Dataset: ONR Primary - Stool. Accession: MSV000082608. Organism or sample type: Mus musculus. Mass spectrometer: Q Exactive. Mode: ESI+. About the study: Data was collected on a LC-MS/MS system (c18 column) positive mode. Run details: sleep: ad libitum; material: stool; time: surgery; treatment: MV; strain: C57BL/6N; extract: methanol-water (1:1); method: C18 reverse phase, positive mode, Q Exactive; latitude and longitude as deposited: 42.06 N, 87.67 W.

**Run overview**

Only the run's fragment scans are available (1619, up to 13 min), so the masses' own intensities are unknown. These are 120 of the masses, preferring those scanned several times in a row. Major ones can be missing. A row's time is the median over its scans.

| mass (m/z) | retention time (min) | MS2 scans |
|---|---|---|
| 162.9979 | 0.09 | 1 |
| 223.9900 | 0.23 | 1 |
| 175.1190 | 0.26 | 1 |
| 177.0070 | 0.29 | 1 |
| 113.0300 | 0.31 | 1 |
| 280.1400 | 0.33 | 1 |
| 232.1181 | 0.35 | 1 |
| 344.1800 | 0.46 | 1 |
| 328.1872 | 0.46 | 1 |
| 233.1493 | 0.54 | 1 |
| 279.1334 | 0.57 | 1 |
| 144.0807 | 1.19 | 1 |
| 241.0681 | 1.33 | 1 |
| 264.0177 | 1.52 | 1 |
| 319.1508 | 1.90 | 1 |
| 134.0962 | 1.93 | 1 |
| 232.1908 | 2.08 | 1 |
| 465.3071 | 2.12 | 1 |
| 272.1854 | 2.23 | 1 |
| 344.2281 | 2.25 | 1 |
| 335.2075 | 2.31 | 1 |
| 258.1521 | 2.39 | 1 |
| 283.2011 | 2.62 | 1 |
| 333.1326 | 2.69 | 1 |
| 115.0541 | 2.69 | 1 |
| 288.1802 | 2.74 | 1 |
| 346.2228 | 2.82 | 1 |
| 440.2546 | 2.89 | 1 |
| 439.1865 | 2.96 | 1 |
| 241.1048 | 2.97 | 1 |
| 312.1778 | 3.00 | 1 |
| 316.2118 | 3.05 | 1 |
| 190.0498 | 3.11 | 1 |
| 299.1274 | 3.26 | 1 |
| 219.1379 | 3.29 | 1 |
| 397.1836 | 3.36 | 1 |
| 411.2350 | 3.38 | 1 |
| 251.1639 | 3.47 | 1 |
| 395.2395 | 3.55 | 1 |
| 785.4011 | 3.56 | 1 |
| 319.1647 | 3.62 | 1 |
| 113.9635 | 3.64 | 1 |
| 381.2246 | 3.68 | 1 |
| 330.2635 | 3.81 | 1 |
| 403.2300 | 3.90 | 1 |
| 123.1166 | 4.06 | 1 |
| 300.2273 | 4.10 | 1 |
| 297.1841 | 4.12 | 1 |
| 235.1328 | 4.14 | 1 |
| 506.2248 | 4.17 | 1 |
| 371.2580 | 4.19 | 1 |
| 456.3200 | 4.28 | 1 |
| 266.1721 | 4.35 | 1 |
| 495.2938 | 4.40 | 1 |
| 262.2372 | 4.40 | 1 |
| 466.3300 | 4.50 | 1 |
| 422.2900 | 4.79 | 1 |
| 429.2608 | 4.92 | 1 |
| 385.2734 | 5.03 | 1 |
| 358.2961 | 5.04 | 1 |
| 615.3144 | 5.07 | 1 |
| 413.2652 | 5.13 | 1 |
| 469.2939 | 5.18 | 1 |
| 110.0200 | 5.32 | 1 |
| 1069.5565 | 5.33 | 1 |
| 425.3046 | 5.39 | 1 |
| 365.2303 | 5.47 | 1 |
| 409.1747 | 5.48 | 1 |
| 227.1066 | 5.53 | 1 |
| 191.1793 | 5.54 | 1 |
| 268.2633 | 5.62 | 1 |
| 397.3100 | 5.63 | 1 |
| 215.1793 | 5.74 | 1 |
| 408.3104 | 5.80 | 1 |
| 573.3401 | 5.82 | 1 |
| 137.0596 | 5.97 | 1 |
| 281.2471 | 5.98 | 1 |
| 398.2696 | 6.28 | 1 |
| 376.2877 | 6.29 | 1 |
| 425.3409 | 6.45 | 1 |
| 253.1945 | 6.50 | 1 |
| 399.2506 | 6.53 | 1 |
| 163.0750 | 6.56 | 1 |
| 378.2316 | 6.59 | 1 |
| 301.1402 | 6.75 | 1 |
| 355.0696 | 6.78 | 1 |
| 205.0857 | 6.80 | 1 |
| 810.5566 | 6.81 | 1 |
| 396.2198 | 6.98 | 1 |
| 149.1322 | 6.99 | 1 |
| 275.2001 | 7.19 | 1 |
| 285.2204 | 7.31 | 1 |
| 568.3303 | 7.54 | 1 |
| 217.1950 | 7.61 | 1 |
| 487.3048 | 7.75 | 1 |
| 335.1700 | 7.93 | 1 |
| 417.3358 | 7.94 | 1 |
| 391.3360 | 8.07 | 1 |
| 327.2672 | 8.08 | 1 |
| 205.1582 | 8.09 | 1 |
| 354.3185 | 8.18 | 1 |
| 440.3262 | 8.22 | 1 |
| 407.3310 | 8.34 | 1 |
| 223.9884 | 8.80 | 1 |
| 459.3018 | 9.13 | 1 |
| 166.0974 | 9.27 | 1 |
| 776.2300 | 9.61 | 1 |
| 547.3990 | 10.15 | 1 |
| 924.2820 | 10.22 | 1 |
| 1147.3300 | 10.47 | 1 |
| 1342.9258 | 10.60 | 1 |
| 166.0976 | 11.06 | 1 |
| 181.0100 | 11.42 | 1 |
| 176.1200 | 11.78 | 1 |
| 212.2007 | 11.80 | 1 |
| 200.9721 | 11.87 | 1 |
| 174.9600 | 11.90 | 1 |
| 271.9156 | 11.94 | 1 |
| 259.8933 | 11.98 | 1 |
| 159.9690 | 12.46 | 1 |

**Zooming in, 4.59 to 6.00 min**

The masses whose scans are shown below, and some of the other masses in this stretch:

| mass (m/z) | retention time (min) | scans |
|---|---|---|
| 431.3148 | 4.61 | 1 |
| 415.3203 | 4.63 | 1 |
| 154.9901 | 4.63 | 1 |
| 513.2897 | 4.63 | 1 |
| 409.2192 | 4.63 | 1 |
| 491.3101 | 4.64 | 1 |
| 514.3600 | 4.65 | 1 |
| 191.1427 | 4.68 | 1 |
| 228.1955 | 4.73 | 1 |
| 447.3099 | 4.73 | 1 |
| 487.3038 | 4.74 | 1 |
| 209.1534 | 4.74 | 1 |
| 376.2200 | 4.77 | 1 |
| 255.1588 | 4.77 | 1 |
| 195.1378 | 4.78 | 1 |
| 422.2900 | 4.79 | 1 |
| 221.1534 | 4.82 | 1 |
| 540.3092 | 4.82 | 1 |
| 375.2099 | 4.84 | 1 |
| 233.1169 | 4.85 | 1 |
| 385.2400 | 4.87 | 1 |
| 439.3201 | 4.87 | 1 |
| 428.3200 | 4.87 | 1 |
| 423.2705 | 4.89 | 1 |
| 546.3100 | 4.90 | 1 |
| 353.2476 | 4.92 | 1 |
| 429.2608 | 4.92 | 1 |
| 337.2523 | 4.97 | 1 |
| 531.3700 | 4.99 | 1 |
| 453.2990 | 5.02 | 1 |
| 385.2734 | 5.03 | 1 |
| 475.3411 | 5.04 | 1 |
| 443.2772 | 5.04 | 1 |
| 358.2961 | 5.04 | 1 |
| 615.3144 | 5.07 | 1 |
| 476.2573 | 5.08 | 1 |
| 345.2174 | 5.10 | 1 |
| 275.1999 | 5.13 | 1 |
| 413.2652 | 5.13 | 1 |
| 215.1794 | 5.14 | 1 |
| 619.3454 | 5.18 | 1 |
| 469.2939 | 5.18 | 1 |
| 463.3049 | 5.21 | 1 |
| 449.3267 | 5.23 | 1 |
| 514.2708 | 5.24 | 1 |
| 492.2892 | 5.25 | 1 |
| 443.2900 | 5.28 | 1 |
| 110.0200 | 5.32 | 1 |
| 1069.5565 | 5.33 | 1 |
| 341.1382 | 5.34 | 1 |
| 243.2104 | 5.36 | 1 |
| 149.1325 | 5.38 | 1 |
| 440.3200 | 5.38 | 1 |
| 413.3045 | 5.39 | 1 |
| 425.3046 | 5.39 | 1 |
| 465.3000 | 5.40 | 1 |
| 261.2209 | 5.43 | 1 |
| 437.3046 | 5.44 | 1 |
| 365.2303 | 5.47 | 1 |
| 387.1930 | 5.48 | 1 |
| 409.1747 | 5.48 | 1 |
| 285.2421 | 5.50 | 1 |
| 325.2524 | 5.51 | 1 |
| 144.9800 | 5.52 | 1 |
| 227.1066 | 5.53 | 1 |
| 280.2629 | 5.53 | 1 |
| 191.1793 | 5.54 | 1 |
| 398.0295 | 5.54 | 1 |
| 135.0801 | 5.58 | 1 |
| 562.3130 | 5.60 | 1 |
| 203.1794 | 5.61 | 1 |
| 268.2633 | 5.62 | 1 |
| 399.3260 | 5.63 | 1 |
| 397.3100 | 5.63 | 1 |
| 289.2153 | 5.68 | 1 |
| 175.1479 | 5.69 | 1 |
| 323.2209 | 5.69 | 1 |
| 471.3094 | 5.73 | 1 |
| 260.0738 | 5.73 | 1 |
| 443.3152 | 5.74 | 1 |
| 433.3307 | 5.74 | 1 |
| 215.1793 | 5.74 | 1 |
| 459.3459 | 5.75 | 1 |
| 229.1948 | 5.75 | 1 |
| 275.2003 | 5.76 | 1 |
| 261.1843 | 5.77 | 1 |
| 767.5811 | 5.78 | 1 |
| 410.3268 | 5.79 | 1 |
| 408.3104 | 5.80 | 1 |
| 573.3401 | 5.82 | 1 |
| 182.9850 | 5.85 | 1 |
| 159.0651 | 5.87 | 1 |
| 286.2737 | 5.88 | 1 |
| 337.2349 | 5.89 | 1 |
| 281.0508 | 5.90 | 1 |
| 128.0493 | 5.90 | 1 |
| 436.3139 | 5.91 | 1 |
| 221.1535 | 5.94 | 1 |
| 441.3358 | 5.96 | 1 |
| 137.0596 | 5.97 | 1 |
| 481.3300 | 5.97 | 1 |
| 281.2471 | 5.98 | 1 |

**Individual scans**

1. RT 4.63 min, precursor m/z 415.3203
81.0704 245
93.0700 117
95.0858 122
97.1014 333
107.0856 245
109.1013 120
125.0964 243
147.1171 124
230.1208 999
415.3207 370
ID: Composition C27H43O3+; not identified further. Confidence 1.00.
Peaks:
  415.3207 C27H43O3+ precursor
  147.1171 C11H15+
  125.0964 C8H13O+
  109.1013 C8H13+
  107.0856 C8H11+
  97.1014 C7H13+
  95.0858 C7H11+
  93.0700 C7H9+
  81.0704 C6H9+

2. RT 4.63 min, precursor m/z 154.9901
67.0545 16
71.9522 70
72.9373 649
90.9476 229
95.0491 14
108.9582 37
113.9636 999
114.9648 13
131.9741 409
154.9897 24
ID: Reads as inorganic or metal-containing ion. Confidence 0.80.

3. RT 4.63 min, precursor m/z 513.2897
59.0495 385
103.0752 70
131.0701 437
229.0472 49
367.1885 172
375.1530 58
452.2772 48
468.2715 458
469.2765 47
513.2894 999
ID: Fragments with one fitting formula: 131.0701 C6H11O3+, 103.0752 C5H11O2+, 59.0495 C3H7O+. Formula: undetermined. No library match.

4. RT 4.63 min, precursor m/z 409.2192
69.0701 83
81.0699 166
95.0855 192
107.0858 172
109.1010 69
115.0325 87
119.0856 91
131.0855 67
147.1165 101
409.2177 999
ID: Best ion formula, uncertain: C20H34NaO7+. This ion alone may not settle the call. Confidence 0.57.
Peaks:
  409.2177 C20H34NaO7+ precursor
  147.1165 C11H15+
  131.0855 C10H11+
  119.0856 C9H11+
  109.1010 C8H13+
  107.0858 C8H11+
  95.0855 C7H11+
  81.0699 C6H9+
  69.0701 C5H9+

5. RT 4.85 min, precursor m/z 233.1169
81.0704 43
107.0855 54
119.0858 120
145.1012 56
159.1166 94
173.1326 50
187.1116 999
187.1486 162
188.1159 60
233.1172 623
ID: Ion C14H17O3+, likely [M+H]+ of C14H16O3; structure open. Confidence 0.72.
Peaks:
  233.1172 C14H17O3+ precursor
  187.1116 C13H15O+ (CH2O2 lost)
  159.1166 C12H15+ (C2H2O3 lost)
  145.1012 C11H13+ (C3H4O3 lost)
  119.0858 C9H11+
  107.0855 C8H11+
  81.0704 C6H9+

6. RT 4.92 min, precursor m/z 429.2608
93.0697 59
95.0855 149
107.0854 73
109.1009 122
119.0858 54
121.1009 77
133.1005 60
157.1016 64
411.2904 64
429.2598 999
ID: Best ion formula, uncertain: C24H38NaO5+. Confidence 0.77.
Peaks:
  429.2598 C24H38NaO5+ precursor
  157.1016 C12H13+
  133.1005 C10H13+
  121.1009 C9H13+
  119.0858 C9H11+
  109.1009 C8H13+
  107.0854 C8H11+
  95.0855 C7H11+
  93.0697 C7H9+

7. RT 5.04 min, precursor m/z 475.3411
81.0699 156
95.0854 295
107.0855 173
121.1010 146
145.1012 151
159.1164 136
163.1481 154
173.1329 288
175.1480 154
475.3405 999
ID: Composition C29H47O5+; not identified further. Confidence 0.90.
Structure candidates for C29H46O5 [M+H]+, most likely first:
  0.07 16-Desacetylfusidic acid, CC(C)=CCCC(C(=O)O)=C1C(O)CC2(C)C1CC(O)C1C3(C)CCC(O)C(C)C3CCC12C
  0.05 CC12CCC3(CCC4(C)C(=CCC5C6(C)CC(O)C(O)C(C)(CO)C6CCC54C)C3OC1O)C2
  0.88 not listed
Peaks:
  475.3405 C29H47O5+ precursor
  175.1480 C13H19+
  173.1329 C13H17+
  163.1481 C12H19+
  159.1164 C12H15+
  145.1012 C11H13+
  121.1010 C9H13+
  107.0855 C8H11+
  95.0854 C7H11+
  81.0699 C6H9+

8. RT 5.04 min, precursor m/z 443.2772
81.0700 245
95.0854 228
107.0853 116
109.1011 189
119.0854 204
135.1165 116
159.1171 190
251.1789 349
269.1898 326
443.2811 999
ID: Composition C27H39O5+; not identified further. Confidence 0.92.
Peaks:
  443.2811 C27H39O5+ precursor
  269.1898 C19H25O+
  251.1789 C19H23+
  159.1171 C12H15+
  135.1165 C10H15+
  119.0854 C9H11+
  109.1011 C8H13+
  107.0853 C8H11+
  95.0854 C7H11+
  81.0700 C6H9+

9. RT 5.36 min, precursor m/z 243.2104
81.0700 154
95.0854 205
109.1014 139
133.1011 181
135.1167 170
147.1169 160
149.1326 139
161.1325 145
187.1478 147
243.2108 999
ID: Composition C18H27+; not identified further. Confidence 1.00.
Peaks:
  243.2108 C18H27+ precursor
  187.1478 C14H19+ (C4H8 lost)
  161.1325 C12H17+ (C6H10 lost)
  149.1326 C11H17+ (C7H10 lost)
  147.1169 C11H15+ (C7H12 lost)
  135.1167 C10H15+
  133.1011 C10H13+
  109.1014 C8H13+
  95.0854 C7H11+
  81.0700 C6H9+

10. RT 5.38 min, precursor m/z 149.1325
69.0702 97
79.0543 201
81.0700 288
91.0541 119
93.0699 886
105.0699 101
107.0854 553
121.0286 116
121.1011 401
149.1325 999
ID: Composition C11H17+; not identified further. Confidence 1.00.
Peaks:
  149.1325 C11H17+ precursor
  121.1011 C9H13+ (C2H4 lost)
  107.0854 C8H11+ (C3H6 lost)
  105.0699 C8H9+ (C3H8 lost)
  93.0699 C7H9+ (C4H8 lost)
  91.0541 C7H7+ (C4H10 lost)
  81.0700 C6H9+ (C5H8 lost)
  79.0543 C6H7+ (C5H10 lost)
  69.0702 C5H9+ (C6H8 lost)

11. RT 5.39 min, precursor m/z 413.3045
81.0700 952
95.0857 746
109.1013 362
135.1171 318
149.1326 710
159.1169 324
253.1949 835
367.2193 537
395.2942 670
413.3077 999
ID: Composition C27H41O3+; not identified further. Confidence 1.00.
Peaks:
  413.3077 C27H41O3+ precursor
  395.2942 C27H39O2+ (H2O lost)
  253.1949 C19H25+
  159.1169 C12H15+
  149.1326 C11H17+
  135.1171 C10H15+
  109.1013 C8H13+
  95.0857 C7H11+
  81.0700 C6H9+

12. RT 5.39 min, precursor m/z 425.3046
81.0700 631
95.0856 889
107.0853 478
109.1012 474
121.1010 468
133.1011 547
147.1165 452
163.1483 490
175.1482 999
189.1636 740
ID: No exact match. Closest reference: enoxolone, CC1(C(=O)O)CCC2(C)CCC3(C)C(=CC(=O)C4C5(C)CCC(O)C(C)(C)C5CCC43C)C2C1 ([M+H-H2O]+ 453.3363), shifted by -28.0313 (-C2H4). That gives C28H41O3+. The scaffold is a hypothesis.
Peaks:
  189.1636 C14H21+
  175.1482 C13H19+
  163.1483 C12H19+
  147.1165 C11H15+
  133.1011 C10H13+
  121.1010 C9H13+
  109.1012 C8H13+
  107.0853 C8H11+
  95.0856 C7H11+
  81.0700 C6H9+

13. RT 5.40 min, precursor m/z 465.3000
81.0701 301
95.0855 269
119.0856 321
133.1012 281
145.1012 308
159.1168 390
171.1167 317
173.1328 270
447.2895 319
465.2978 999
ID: Composition C30H41O4+; not identified further. Confidence 0.98.
Peaks:
  465.2978 C30H41O4+ precursor
  447.2895 C30H39O3+ (H2O lost)
  173.1328 C13H17+
  171.1167 C13H15+
  159.1168 C12H15+
  145.1012 C11H13+
  133.1012 C10H13+
  119.0856 C9H11+
  95.0855 C7H11+
  81.0701 C6H9+

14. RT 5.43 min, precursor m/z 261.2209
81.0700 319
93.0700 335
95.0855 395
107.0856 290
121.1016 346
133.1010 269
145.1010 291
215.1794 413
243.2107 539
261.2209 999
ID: Composition C18H29O+; not identified further. Confidence 1.00.
Peaks:
  261.2209 C18H29O+ precursor
  243.2107 C18H27+ (H2O lost)
  215.1794 C16H23+ (C2H6O lost)
  145.1010 C11H13+
  133.1010 C10H13+
  121.1016 C9H13+
  107.0856 C8H11+
  95.0855 C7H11+
  93.0700 C7H9+
  81.0700 C6H9+

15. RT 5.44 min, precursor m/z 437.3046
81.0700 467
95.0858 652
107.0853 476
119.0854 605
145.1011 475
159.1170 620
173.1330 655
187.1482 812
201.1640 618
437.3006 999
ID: Level 3: related to the [M+H-H2O]+ ion of enoxolone, CC1(C(=O)O)CCC2(C)CCC3(C)C(=CC(=O)C4C5(C)CCC(O)C(C)(C)C5CCC43C)C2C1, with -CH4 (-16.0313 Da). Ion formula C29H41O3+. The link is tentative.
Peaks:
  437.3006 C29H41O3+ precursor
  201.1640 C15H21+
  187.1482 C14H19+
  173.1330 C13H17+
  159.1170 C12H15+
  145.1011 C11H13+
  119.0854 C9H11+
  107.0853 C8H11+
  95.0858 C7H11+
  81.0700 C6H9+

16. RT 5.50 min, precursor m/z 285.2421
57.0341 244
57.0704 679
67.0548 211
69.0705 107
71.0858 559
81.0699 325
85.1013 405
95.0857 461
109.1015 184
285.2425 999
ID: Composition C17H33O3+; not identified further. Confidence 1.00. Class: Glycerolipids.
Peaks:
  285.2425 C17H33O3+ precursor
  109.1015 C8H13+
  95.0857 C7H11+
  85.1013 C6H13+
  81.0699 C6H9+
  71.0858 C5H11+
  69.0705 C5H9+
  67.0548 C5H7+
  57.0704 C4H9+
  57.0341 C3H5O+

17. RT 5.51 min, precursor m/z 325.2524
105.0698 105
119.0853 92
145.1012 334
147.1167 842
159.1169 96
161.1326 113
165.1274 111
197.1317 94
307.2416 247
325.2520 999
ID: Composition C23H33O+; not identified further. Confidence 0.99.
Peaks:
  325.2520 C23H33O+ precursor
  307.2416 C23H31+ (H2O lost)
  197.1317 C15H17+
  165.1274 C11H17O+
  161.1326 C12H17+
  159.1169 C12H15+
  147.1167 C11H15+
  145.1012 C11H13+
  119.0853 C9H11+
  105.0698 C8H9+

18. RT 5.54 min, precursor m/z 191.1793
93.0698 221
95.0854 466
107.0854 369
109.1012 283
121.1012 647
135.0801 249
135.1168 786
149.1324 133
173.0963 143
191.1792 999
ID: Composition C14H23+; not identified further. Confidence 1.00.
Peaks:
  191.1792 C14H23+ precursor
  149.1324 C11H17+ (C3H6 lost)
  135.1168 C10H15+ (C4H8 lost)
  121.1012 C9H13+ (C5H10 lost)
  109.1012 C8H13+ (C6H10 lost)
  107.0854 C8H11+ (C6H12 lost)
  95.0854 C7H11+ (C7H12 lost)
  93.0698 C7H9+ (C7H14 lost)

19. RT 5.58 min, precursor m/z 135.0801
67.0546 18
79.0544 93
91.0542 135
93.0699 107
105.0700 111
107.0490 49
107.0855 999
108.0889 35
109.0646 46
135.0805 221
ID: Composition C9H11O+; not identified further. Confidence 1.00.
Peaks:
  135.0805 C9H11O+ precursor
  109.0646 C7H9O+ (C2H2 lost)
  107.0855 C8H11+ (CO lost)
  107.0490 C7H7O+ (C2H4 lost)
  105.0700 C8H9+ (CH2O lost)
  93.0699 C7H9+ (C2H2O lost)
  91.0542 C7H7+ (C2H4O lost)
  79.0544 C6H7+ (C3H4O lost)

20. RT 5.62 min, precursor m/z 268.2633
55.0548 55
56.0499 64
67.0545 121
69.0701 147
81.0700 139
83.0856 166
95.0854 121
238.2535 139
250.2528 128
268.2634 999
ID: Composition C17H34NO+; not identified further. Confidence 1.00.
Peaks:
  268.2634 C17H34NO+ precursor
  250.2528 C17H32N+ (H2O lost)
  238.2535 C16H32N+ (CH2O lost)
  95.0854 C7H11+
  83.0856 C6H11+
  81.0700 C6H9+
  69.0701 C5H9+
  67.0545 C5H7+
  56.0499 C3H6N+
  55.0548 C4H7+

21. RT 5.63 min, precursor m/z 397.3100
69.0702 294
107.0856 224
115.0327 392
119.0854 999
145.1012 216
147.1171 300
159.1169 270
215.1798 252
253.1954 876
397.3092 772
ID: Composition C27H41O2+; not identified further. Confidence 1.00.
Peaks:
  397.3092 C27H41O2+ precursor
  253.1954 C19H25+
  215.1798 C16H23+
  159.1169 C12H15+
  147.1171 C11H15+
  145.1012 C11H13+
  119.0854 C9H11+
  107.0856 C8H11+
  69.0702 C5H9+

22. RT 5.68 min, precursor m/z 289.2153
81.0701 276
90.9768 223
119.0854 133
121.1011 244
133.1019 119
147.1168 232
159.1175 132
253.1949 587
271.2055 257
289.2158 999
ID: Composition C19H29O2+; not identified further. Confidence 1.00.
Structure candidates, most likely first:
  0.26 Dehydroepiandrosterone, CC12CCC3C(CC=C4CC(O)CCC43C)C1CCC2=O as [M+H]+
  0.11 CC12CCC3C(CCC4=CCC(O)CC43C)C1CCC2=O as [M+H]+
  0.06 beta-AET, CC12CCC(O)CC1=CC(O)C1C2CCC2(C)C(O)CCC12 as [M+H-H2O]+
  0.57 not listed
Peaks:
  289.2158 C19H29O2+ precursor
  271.2055 C19H27O+ (H2O lost)
  253.1949 C19H25+ (2 H2O lost)
  159.1175 C12H15+
  147.1168 C11H15+
  133.1019 C10H13+
  121.1011 C9H13+
  119.0854 C9H11+
  81.0701 C6H9+

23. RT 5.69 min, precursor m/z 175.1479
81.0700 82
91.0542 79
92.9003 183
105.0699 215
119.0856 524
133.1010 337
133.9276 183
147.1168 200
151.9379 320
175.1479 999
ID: Composition C13H19+; not identified further. Confidence 1.00.
Peaks:
  175.1479 C13H19+ precursor
  147.1168 C11H15+ (C2H4 lost)
  133.1010 C10H13+ (C3H6 lost)
  119.0856 C9H11+ (C4H8 lost)
  105.0699 C8H9+ (C5H10 lost)
  91.0542 C7H7+ (C6H12 lost)
  81.0700 C6H9+ (C7H10 lost)

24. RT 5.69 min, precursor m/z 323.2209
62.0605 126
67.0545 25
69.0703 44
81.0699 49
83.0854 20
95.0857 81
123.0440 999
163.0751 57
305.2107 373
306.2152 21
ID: Composition C19H31O4+; not identified further. Confidence 1.00.
Peaks:
  305.2107 C19H29O3+ (H2O lost)
  163.0751 C10H11O2+
  123.0440 C7H7O2+
  95.0857 C7H11+
  81.0699 C6H9+
  69.0703 C5H9+

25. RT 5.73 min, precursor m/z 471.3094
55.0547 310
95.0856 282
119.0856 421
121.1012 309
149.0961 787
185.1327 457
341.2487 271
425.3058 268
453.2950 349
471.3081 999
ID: Composition C29H43O5+; not identified further. Confidence 0.98.
Peaks:
  471.3081 C29H43O5+ precursor
  425.3058 C28H41O3+ (CH2O2 lost)
  341.2487 C23H33O2+
  185.1327 C14H17+
  149.0961 C10H13O+
  121.1012 C9H13+
  119.0856 C9H11+
  95.0856 C7H11+
  55.0547 C4H7+

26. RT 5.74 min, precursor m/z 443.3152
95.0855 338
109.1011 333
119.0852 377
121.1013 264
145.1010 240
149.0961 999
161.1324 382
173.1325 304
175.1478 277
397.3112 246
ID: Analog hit: Enoxolone | CC1(C(=O)O)CCC2(C)CCC3(C)C(=C2C1)CC(=O)C1C2(C)CCC(O)C(C)(C)C2CCC13C | [M+H]+ | delta -28.0313 | -C2H4. That gives C28H42O4 ([M+H]+). The scaffold is a hypothesis.
Peaks:
  397.3112 C27H41O2+ (CH2O2 lost)
  175.1478 C13H19+
  173.1325 C13H17+
  161.1324 C12H17+
  149.0961 C10H13O+
  145.1010 C11H13+
  121.1013 C9H13+
  119.0852 C9H11+
  109.1011 C8H13+
  95.0855 C7H11+

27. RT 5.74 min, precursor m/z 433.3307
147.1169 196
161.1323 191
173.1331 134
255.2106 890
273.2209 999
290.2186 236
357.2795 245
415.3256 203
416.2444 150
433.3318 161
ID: [M+H]+ of C27H44O4; a weak lead is Barbourgenin, CC1C2C(CC3C4CCC5CC(O)CCC5(C)C4CCC32C)OC12CCC(CO)CO2 or something close to it. Confidence 0.51.
Structure candidates for C27H44O4 [M+H]+, most likely first:
  0.05 Barbourgenin, CC1C2C(CC3C4CCC5CC(O)CCC5(C)C4CCC32C)OC12CCC(CO)CO2
  0.05 CC1COC(C2(O)OC3CC4C5CCC6CC(O)CCC6(C)C5CCC4(C)C3C2C)C1
  0.90 not listed
Peaks:
  433.3318 C27H45O4+ precursor
  357.2795 C24H37O2+ (C3H8O2 lost)
  273.2209 C19H29O+
  255.2106 C19H27+
  173.1331 C13H17+
  161.1323 C12H17+
  147.1169 C11H15+

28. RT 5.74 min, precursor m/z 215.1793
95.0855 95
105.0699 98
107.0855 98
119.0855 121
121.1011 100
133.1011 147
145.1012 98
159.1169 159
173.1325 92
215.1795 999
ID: Composition C16H23+; not identified further. Confidence 1.00.
Peaks:
  215.1795 C16H23+ precursor
  173.1325 C13H17+ (C3H6 lost)
  159.1169 C12H15+ (C4H8 lost)
  145.1012 C11H13+ (C5H10 lost)
  133.1011 C10H13+ (C6H10 lost)
  121.1011 C9H13+ (C7H10 lost)
  119.0855 C9H11+ (C7H12 lost)
  107.0855 C8H11+
  105.0699 C8H9+
  95.0855 C7H11+

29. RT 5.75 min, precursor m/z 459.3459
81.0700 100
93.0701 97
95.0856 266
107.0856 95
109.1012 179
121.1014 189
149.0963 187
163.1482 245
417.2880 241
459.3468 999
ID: Best ion formula, uncertain: C29H47O4+. Confidence 0.84.
Structure candidates for C29H46O4 [M+H]+, most likely first:
  0.07 CC(C(O)CC=CC(=O)O)C1CCC2(C)C3=C(CCC12C)C1(C)CCC(O)C(C)(C)C1CC3
  0.05 CC1CCCC2(C)CCC3(C)C(=CCC4C5(C)CC(O)C(O)C(C)(C(=O)O)C5CCC43C)C12
  0.88 not listed
Peaks:
  459.3468 C29H47O4+ precursor
  163.1482 C12H19+
  149.0963 C10H13O+
  121.1014 C9H13+
  109.1012 C8H13+
  107.0856 C8H11+
  95.0856 C7H11+
  93.0701 C7H9+
  81.0700 C6H9+

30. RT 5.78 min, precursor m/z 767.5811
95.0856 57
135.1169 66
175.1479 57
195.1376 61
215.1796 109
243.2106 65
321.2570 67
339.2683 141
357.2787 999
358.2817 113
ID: [M+H]+ of C48H78O7; a weak lead is CC(CCC(=O)OC1CCC2(C)C(CCC3C2CC(O)C2(C)C(C(C)CCC(=O)O)CCC32)C1)C1CCC2C3CCC4CC(O)CCC4(C)C3CC(O)C12C or something close to it. Confidence 0.51.
Peaks:
  357.2787 C24H37O2+
  339.2683 C24H35O+
  321.2570 C24H33+
  243.2106 C18H27+
  215.1796 C16H23+
  195.1376 C12H19O2+
  175.1479 C13H19+
  135.1169 C10H15+
  95.0856 C7H11+

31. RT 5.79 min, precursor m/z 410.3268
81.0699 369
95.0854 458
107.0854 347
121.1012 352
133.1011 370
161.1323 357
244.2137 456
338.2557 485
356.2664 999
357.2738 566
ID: Ion C24H44NO4+, likely [M+NH4]+ of C24H40O4; structure open. Confidence 0.83.
Structure candidates for C24H40O4 [M+NH4]+, most likely first:
  0.11 Hyodeoxycholic acid, CC(CCC(=O)O)C1CCC2C3CC(O)C4CC(O)CCC4(C)C3CCC12C
  0.07 C=C1CCCC2C1(C)CCC(C)C2(C)CCC1(C)CCC(C(C)C(=O)O)OO1
  0.07 CC(CCC(=O)O)C1CCC2C3CCC4CC(O)CCC4(C)C3C(O)CC12C
  0.05 CC(CCC(=O)O)C1CCC2C3CCC4(O)CC(O)CCC4(C)C3CCC12C
  0.04 Avideoxycholic acid, CC(CCC(=O)O)C1C(O)CC2C3CCC4CC(O)CCC4(C)C3CCC21C
  0.66 not listed
Peaks:
  161.1323 C12H17+
  133.1011 C10H13+
  121.1012 C9H13+
  107.0854 C8H11+
  95.0854 C7H11+
  81.0699 C6H9+

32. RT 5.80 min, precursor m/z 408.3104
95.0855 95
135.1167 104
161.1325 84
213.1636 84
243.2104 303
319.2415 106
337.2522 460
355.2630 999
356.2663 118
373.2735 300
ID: [M+NH4]+ of C24H38O4; a weak lead is 7alpha-hydroxy-3-oxo-5beta-cholan-24-oate, CC(CCC(=O)O)C1CCC2C3C(O)CC4CC(=O)CCC4(C)C3CCC12C or something close to it. Confidence 0.67.
Peaks:
  373.2735 C24H37O3+ (H2O + NH3 lost)
  355.2630 C24H35O2+ (2 H2O + NH3 lost)
  337.2522 C24H33O+
  319.2415 C24H31+
  243.2104 C18H27+
  213.1636 C16H21+
  161.1325 C12H17+
  135.1167 C10H15+
  95.0855 C7H11+

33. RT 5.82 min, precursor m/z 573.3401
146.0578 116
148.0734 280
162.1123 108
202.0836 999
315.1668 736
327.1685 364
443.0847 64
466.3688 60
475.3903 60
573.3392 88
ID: Fragments with one fitting formula: 162.1123 C7H16NO3+. Formula: undetermined. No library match.

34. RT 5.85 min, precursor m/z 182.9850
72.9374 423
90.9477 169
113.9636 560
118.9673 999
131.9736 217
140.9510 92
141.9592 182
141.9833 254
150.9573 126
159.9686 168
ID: Reads as inorganic or metal-containing ion. Confidence 0.80.

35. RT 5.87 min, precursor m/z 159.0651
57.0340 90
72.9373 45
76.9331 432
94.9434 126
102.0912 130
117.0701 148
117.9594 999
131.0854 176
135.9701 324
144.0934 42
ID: Reads as inorganic or metal-containing ion. This scan alone may not settle the call. Confidence 0.78.

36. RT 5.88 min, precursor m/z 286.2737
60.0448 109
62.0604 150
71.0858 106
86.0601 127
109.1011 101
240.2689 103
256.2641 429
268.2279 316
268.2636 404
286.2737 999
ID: Ion C17H36NO2+, likely [M+H]+ of C17H35NO2; structure open. Confidence 0.81.
Structure candidates for C17H35NO2 [M+H]+, most likely first:
  0.22 3-dehydro-15-methylhexadecasphinganine, CC(C)CCCCCCCCCCCC(=O)C(N)CO
  0.03 Pentadecanoyl Ethanolamide, CCCCCCCCCCCCCCC(=O)NCCO
  0.75 not listed
Peaks:
  286.2737 C17H36NO2+ precursor
  268.2636 C17H34NO+ (H2O lost)
  256.2641 C16H34NO+ (CH2O lost)
  240.2689 C16H34N+ (CH2O2 lost)
  109.1011 C8H13+
  86.0601 C4H8NO+
  71.0858 C5H11+
  62.0604 C2H8NO+
  60.0448 C2H6NO+

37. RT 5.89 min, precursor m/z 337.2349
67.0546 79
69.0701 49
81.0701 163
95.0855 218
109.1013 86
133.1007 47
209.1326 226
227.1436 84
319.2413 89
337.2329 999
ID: Ion C18H34NaO4+, likely [M+Na]+ of C18H34O4; structure open. Confidence 0.78.
Peaks:
  337.2329 C18H34NaO4+ precursor
  133.1007 C10H13+
  109.1013 C8H13+
  95.0855 C7H11+
  81.0701 C6H9+
  69.0701 C5H9+
  67.0546 C5H7+

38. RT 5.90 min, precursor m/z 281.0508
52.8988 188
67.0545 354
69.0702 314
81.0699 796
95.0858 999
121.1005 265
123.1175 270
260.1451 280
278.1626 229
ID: Reads as siloxane background ion. This scan alone may not settle the call. Confidence 0.93.

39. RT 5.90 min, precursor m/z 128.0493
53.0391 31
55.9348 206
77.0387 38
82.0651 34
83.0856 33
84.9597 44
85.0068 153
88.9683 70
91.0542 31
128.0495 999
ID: Composition C9H6N+; not identified further. This ion alone may not settle the call.

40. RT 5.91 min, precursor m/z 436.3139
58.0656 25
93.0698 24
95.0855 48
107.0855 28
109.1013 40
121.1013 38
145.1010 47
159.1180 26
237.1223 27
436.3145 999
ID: Best ion formula, uncertain: C26H43O5+. What was isolated is the M+1 isotope of that ion. Confidence 0.68.

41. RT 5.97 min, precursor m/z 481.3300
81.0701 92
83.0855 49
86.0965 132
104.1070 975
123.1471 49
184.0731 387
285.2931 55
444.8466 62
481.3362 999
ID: Fragments with one fitting formula: 104.1070 C5H14NO+, 86.0965 C5H12N+, 83.0855 C6H11+, 81.0701 C6H9+. Commonly read as 104.1070 (choline), though other structures fit. Formula: undetermined. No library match.

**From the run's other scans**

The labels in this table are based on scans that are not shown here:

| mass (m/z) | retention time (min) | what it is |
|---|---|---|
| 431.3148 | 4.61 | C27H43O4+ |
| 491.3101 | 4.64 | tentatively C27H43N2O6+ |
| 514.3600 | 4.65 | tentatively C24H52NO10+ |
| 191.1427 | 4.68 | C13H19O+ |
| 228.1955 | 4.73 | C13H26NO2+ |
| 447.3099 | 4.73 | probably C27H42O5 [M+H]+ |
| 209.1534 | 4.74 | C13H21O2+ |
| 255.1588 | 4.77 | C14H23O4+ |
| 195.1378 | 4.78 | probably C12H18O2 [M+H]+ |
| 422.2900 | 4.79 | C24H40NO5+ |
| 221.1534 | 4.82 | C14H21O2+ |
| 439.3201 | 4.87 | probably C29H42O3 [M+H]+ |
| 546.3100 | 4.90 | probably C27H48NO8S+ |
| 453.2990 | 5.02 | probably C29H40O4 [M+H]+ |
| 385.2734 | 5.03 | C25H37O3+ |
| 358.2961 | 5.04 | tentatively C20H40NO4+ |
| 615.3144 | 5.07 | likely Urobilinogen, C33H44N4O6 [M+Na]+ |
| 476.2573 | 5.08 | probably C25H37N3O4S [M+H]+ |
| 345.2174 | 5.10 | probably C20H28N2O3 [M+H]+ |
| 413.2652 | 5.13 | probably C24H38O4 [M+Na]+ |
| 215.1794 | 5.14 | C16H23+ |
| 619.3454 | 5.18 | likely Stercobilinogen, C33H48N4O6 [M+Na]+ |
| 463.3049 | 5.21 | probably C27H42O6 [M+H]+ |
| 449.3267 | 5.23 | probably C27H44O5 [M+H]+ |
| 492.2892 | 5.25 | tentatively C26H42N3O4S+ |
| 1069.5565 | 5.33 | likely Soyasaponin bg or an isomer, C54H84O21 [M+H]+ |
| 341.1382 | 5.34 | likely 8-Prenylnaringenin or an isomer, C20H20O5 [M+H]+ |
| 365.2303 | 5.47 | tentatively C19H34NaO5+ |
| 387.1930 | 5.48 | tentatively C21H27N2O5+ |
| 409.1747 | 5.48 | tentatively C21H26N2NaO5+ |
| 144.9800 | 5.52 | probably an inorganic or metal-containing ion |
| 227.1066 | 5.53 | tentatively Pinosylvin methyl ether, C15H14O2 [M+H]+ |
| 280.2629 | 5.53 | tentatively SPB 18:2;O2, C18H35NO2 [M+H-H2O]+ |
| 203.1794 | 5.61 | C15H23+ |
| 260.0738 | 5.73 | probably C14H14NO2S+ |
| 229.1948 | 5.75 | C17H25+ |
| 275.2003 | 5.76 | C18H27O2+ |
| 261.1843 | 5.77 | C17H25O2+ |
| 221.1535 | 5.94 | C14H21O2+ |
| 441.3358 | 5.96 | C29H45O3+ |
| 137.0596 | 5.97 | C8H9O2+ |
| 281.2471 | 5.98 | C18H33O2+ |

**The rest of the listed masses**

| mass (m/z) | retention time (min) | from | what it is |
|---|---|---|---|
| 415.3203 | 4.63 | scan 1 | C27H43O3+ |
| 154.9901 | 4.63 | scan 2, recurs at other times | probably an inorganic or metal-containing ion (perhaps background, or a peak's tail) |
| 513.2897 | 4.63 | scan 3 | unknown |
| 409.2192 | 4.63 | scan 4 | tentatively C20H34NaO7+ |
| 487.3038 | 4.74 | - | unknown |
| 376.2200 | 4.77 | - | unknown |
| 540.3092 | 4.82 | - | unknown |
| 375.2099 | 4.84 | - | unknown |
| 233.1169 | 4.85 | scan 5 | probably C14H16O3 [M+H]+ |
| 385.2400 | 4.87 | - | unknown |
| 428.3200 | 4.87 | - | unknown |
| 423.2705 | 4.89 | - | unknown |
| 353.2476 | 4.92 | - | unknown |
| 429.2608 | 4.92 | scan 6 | tentatively C24H38NaO5+ |
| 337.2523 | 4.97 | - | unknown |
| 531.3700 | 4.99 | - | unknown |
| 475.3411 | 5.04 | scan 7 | C29H47O5+ |
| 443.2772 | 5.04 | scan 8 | C27H39O5+ |
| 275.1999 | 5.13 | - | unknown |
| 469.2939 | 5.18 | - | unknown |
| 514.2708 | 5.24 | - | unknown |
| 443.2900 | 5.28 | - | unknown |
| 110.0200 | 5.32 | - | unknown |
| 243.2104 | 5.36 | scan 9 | C18H27+ |
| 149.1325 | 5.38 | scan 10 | C11H17+ |
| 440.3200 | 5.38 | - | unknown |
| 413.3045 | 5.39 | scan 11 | C27H41O3+ |
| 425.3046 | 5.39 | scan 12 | C28H41O3+ |
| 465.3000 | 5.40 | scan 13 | C30H41O4+ |
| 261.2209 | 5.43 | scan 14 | C18H29O+ |
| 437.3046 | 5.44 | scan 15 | C29H41O3+ |
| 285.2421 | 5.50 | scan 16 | C17H33O3+ |
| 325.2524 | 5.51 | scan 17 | C23H33O+ |
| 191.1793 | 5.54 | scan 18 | C14H23+ |
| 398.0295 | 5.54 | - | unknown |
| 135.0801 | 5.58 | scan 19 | C9H11O+ |
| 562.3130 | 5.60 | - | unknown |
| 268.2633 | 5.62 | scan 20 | C17H34NO+ |
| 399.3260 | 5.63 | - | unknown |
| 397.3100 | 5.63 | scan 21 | C27H41O2+ |
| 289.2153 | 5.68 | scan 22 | C19H29O2+ |
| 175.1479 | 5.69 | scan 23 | C13H19+ |
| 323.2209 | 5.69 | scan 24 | C19H31O4+ |
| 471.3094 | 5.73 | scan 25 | C29H43O5+ |
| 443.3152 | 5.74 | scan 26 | probably C28H42O4 [M+H]+ |
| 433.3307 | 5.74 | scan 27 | tentatively Barbourgenin or an isomer, C27H44O4 [M+H]+ |
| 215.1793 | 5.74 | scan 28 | C16H23+ |
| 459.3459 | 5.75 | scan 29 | tentatively C29H47O4+ |
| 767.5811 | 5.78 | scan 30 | tentatively CC(CCC(=O)OC1CCC2(C)C(CCC3C2CC(O)C2(C)C(C(C)CCC(=O)O)CCC32)C1)C1CCC2C3CCC4CC(O)CCC4(C)C3CC(O)C12C or an isomer, C48H78O7 [M+H]+ |
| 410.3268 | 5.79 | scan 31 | probably C24H40O4 [M+NH4]+ |
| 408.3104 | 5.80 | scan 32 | tentatively 7alpha-hydroxy-3-oxo-5beta-cholan-24-oate or an isomer, C24H38O4 [M+NH4]+ |
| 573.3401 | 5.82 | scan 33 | unknown |
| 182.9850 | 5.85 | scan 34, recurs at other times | probably an inorganic or metal-containing ion (perhaps background, or a peak's tail) |
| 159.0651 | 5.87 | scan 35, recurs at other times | probably an inorganic or metal-containing ion (perhaps background, or a peak's tail) |
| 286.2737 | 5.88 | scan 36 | probably C17H35NO2 [M+H]+ |
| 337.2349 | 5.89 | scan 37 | probably C18H34O4 [M+Na]+ |
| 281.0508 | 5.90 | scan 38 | probably a siloxane background ion |
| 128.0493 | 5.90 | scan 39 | probably C9H6N+ |
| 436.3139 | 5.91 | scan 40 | perhaps an isotope peak of C26H43O5+ |
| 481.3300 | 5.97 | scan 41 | unknown |